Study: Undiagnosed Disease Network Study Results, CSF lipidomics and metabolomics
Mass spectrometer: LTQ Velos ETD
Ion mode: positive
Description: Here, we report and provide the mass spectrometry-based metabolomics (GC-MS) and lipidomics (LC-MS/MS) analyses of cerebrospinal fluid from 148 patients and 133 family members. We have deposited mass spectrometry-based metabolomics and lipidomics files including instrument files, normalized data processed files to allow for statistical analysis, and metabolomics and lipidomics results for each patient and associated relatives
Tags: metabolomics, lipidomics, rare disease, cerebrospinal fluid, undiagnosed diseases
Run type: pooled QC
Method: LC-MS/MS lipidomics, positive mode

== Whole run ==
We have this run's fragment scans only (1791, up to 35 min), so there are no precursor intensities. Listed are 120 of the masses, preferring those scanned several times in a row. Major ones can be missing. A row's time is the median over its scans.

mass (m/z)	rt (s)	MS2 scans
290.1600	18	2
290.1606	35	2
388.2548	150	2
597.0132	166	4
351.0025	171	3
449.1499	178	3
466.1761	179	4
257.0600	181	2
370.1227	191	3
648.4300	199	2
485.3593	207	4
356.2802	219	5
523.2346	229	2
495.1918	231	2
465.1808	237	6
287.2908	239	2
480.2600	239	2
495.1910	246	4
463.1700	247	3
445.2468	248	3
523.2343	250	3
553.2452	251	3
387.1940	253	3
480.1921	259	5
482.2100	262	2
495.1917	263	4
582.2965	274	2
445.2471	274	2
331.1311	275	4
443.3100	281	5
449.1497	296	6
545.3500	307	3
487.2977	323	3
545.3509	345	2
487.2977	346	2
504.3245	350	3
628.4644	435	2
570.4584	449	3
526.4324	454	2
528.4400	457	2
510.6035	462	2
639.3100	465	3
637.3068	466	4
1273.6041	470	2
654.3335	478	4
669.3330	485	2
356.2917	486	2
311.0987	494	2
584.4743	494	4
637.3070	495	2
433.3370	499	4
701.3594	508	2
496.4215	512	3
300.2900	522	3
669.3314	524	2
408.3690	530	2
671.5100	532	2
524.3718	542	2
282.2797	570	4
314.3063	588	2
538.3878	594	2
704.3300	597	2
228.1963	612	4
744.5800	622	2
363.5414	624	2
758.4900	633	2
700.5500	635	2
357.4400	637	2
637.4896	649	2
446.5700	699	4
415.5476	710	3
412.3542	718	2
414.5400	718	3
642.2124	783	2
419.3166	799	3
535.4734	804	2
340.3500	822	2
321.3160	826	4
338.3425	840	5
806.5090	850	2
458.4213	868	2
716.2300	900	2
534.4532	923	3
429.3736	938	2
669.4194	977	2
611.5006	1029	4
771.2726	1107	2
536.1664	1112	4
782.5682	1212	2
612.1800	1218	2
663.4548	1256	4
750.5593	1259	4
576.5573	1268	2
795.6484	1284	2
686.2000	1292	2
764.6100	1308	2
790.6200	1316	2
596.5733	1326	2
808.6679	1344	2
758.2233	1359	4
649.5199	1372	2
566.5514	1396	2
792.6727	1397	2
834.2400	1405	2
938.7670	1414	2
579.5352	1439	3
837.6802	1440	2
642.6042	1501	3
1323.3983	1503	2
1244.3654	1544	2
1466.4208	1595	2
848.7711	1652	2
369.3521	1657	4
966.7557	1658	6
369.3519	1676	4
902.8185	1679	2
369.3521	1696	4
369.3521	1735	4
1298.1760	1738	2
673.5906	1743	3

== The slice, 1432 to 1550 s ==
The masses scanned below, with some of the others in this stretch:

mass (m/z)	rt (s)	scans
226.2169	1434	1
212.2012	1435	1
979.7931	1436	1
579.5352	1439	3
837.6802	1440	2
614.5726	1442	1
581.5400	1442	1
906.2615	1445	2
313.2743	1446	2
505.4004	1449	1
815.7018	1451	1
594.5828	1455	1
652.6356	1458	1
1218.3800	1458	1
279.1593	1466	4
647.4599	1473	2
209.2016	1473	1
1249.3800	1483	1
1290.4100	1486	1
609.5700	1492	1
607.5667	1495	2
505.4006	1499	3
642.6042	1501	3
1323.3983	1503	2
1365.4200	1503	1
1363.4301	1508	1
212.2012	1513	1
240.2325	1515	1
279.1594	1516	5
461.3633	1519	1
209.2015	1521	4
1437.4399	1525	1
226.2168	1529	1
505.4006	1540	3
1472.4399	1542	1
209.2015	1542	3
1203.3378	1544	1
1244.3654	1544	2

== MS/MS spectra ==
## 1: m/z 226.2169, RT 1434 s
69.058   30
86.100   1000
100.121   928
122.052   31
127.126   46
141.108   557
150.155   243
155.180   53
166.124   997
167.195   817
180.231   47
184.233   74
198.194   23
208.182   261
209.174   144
Tentative composition C14H28NO+. This scan alone may not settle the call.

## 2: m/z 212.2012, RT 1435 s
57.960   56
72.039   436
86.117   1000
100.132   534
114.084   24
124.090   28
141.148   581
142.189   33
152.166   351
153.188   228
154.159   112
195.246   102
Tentative composition C13H26NO+. This scan alone may not settle the call. Much of the strong signal is not assigned to this ion.

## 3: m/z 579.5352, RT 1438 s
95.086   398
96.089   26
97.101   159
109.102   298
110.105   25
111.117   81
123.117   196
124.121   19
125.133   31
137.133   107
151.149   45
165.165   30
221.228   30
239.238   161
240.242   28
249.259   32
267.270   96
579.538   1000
Tentative composition C37H71O4+.
Annotated peaks:
- 579.538 = precursor
- 267.270 = C18H35O+
- 249.259 = C18H33+
- 239.238 = C16H31O+
- 221.228 = C16H29+
- 165.165 = C12H21+
- 151.149 = C11H19+
- 137.133 = C10H17+
- 125.133 = C9H17+
- 123.117 = C9H15+
- 111.117 = C8H15+
- 109.102 = C8H13+
- 97.101 = C7H13+
- 95.086 = C7H11+

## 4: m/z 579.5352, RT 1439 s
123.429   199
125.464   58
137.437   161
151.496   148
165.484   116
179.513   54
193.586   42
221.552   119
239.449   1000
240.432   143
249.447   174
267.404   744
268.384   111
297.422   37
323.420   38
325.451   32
The ion is C37H71O4+. This scan alone may not settle the call.

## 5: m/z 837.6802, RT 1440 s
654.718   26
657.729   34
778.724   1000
The ion is C47H95N2NaO6P+. This scan alone may not settle the call.

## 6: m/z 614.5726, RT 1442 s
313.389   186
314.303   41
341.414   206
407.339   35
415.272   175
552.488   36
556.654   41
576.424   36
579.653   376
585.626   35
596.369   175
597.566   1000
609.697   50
Tentative composition C37H76NO5+. This scan alone may not settle the call.

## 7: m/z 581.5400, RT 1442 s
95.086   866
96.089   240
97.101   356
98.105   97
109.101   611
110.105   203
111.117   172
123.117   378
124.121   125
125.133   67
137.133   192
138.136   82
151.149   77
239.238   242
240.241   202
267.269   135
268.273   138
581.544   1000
Tentative composition C37H71O4+. What was isolated is the M+2 isotope of that ion.

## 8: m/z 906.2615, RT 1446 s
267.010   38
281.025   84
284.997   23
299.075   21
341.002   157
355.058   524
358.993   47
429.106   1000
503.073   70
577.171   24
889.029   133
Likely siloxane background ion. This scan alone may not settle the call.

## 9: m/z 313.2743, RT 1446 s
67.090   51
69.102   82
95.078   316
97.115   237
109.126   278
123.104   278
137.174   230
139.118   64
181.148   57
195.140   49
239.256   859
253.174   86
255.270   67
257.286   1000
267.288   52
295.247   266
Tentative composition C19H37O3+.

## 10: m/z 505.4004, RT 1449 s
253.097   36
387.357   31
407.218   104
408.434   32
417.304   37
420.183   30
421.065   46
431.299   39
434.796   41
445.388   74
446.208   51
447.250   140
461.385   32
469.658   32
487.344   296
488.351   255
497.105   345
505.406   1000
Tentative composition C30H53N2O4+. This scan alone may not settle the call.

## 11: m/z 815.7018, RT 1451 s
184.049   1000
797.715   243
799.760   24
Tentative composition C47H96N2O6P+.

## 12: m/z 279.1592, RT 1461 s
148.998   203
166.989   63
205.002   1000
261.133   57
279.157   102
The ion is C16H23O4+. This scan alone may not settle the call. Much of the strong signal is not assigned to this ion.

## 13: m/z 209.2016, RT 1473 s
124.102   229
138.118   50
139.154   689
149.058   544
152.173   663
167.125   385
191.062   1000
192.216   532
The ion is C13H25N2+. This scan alone may not settle the call.

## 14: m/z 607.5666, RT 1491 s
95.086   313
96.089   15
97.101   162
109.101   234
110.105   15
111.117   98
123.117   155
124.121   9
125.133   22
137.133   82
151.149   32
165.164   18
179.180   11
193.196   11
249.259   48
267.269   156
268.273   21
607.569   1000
The ion is C39H75O4+.
Annotated peaks:
- 607.569 = precursor
- 267.269 = C18H35O+
- 249.259 = C18H33+
- 165.164 = C12H21+
- 151.149 = C11H19+
- 137.133 = C10H17+
- 125.133 = C9H17+
- 123.117 = C9H15+
- 111.117 = C8H15+
- 109.101 = C8H13+
- 97.101 = C7H13+
- 95.086 = C7H11+

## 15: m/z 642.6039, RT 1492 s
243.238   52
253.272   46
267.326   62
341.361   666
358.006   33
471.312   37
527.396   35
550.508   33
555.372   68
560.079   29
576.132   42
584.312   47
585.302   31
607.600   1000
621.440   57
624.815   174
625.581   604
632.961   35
Tentative composition C39H80NO5+.

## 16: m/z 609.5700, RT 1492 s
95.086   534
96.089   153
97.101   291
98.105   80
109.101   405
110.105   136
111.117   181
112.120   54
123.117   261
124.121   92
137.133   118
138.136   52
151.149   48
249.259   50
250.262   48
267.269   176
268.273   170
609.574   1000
Fragments with one fitting formula: 151.149 C11H19+, 137.133 C10H17+, 123.117 C9H15+, 111.117 C8H15+, 109.101 C8H13+, 97.101 C7H13+, 95.086 C7H11+.

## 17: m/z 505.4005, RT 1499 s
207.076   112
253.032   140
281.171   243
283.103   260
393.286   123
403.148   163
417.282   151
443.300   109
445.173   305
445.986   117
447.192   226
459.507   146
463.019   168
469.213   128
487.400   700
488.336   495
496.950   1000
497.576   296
Tentative composition C30H53N2O4+. This scan alone may not settle the call.

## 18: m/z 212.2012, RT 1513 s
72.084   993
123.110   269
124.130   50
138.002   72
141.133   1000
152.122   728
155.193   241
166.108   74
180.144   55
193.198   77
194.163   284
Tentative composition C13H26NO+.

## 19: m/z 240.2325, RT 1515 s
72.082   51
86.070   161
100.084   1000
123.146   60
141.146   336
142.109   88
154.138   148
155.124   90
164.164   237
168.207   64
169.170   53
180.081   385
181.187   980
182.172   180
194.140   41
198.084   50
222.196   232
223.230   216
Fragments with one fitting formula: 169.170 C10H21N2+, 72.082 C4H10N+.

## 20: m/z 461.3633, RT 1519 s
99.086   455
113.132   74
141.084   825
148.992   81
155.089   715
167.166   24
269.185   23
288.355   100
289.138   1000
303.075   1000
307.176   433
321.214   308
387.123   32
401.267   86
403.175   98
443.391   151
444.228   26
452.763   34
The ion is C29H49O4+. This scan alone may not settle the call. Much of the strong signal is not assigned to this ion.

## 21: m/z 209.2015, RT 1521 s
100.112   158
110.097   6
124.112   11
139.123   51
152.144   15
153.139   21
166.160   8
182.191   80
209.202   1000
Ion C13H25N2+, likely [M+H]+ of C13H24N2; structure open.
Annotated peaks:
- 209.202 = precursor
- 182.191 = C12H24N+
- 166.160 = C11H20N+
- 153.139 = C9H17N2+
- 152.144 = C10H18N+
- 139.123 = C8H15N2+
- 124.112 = C8H14N+
- 100.112 = C6H14N+

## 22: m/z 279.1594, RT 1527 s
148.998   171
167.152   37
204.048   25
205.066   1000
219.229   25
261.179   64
The ion is C16H23O4+. This scan alone may not settle the call. Much of the strong signal is not assigned to this ion.

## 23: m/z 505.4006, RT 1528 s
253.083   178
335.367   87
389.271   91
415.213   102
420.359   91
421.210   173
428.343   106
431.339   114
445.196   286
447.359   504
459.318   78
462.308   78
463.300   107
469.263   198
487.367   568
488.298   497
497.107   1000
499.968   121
Tentative composition C30H53N2O4+. This scan alone may not settle the call.

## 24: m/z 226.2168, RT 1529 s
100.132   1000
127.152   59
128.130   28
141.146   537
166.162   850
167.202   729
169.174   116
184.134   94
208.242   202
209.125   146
Tentative composition C14H28NO+. This scan alone may not settle the call.

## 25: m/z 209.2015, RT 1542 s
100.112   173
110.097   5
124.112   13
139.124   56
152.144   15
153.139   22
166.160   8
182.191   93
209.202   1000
Ion C13H25N2+, likely [M+H]+ of C13H24N2; structure open.
Annotated peaks:
- 209.202 = precursor
- 182.191 = C12H24N+
- 166.160 = C11H20N+
- 153.139 = C9H17N2+
- 152.144 = C10H18N+
- 139.124 = C8H15N2+
- 124.112 = C8H14N+
- 100.112 = C6H14N+

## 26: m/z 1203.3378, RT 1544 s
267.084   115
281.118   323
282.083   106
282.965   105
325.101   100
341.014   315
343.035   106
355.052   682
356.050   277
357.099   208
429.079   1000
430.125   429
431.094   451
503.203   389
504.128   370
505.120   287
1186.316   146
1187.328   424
Likely siloxane background ion. This scan alone may not settle the call.

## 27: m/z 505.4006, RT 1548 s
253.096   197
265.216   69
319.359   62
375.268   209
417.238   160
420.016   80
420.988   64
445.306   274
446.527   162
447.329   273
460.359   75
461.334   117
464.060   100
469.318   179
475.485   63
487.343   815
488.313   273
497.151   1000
Tentative composition C30H53N2O4+. This scan alone may not settle the call.

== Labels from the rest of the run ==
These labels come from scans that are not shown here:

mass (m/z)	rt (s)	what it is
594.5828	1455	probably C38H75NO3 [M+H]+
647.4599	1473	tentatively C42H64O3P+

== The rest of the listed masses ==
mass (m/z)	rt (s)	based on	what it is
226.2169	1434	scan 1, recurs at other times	tentatively C14H28NO+ (perhaps background, or a peak's tail)
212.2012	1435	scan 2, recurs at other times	tentatively C13H26NO+ (the spectrum may be mixed) (perhaps background, or a peak's tail)
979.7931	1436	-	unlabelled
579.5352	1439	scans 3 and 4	tentatively C37H71O4+
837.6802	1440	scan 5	probably C47H95N2NaO6P+
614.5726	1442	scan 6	tentatively C37H76NO5+
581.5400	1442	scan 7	perhaps an isotope peak of C37H71O4+
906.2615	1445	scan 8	probably a siloxane background ion
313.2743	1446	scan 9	tentatively C19H37O3+
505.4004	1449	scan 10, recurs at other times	tentatively C30H53N2O4+ (perhaps background, or a peak's tail)
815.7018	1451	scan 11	tentatively C47H96N2O6P+
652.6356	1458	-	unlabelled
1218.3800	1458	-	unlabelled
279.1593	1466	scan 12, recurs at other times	probably C16H23O4+ (the spectrum may be mixed) (perhaps background, or a peak's tail)
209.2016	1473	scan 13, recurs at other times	probably C13H25N2+ (perhaps background, or a peak's tail)
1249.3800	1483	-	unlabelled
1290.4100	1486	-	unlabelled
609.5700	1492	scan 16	unlabelled
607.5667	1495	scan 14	C39H75O4+
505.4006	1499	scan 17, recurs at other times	tentatively C30H53N2O4+ (perhaps background, or a peak's tail)
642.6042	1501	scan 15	tentatively C39H80NO5+
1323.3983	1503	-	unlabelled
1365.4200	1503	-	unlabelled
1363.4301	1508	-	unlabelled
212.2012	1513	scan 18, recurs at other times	tentatively C13H26NO+ (perhaps background, or a peak's tail)
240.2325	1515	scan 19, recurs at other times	unlabelled (perhaps background, or a peak's tail)
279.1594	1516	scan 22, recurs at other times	probably C16H23O4+ (the spectrum may be mixed) (perhaps background, or a peak's tail)
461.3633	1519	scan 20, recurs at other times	probably C29H49O4+ (the spectrum may be mixed) (perhaps background, or a peak's tail)
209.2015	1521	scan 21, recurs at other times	probably C13H24N2 [M+H]+ (perhaps background, or a peak's tail)
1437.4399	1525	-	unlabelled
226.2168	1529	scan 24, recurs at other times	tentatively C14H28NO+ (perhaps background, or a peak's tail)
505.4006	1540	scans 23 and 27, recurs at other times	tentatively C30H53N2O4+ (perhaps background, or a peak's tail)
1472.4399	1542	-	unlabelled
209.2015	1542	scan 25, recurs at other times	probably C13H24N2 [M+H]+ (perhaps background, or a peak's tail)
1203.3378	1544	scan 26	probably a siloxane background ion
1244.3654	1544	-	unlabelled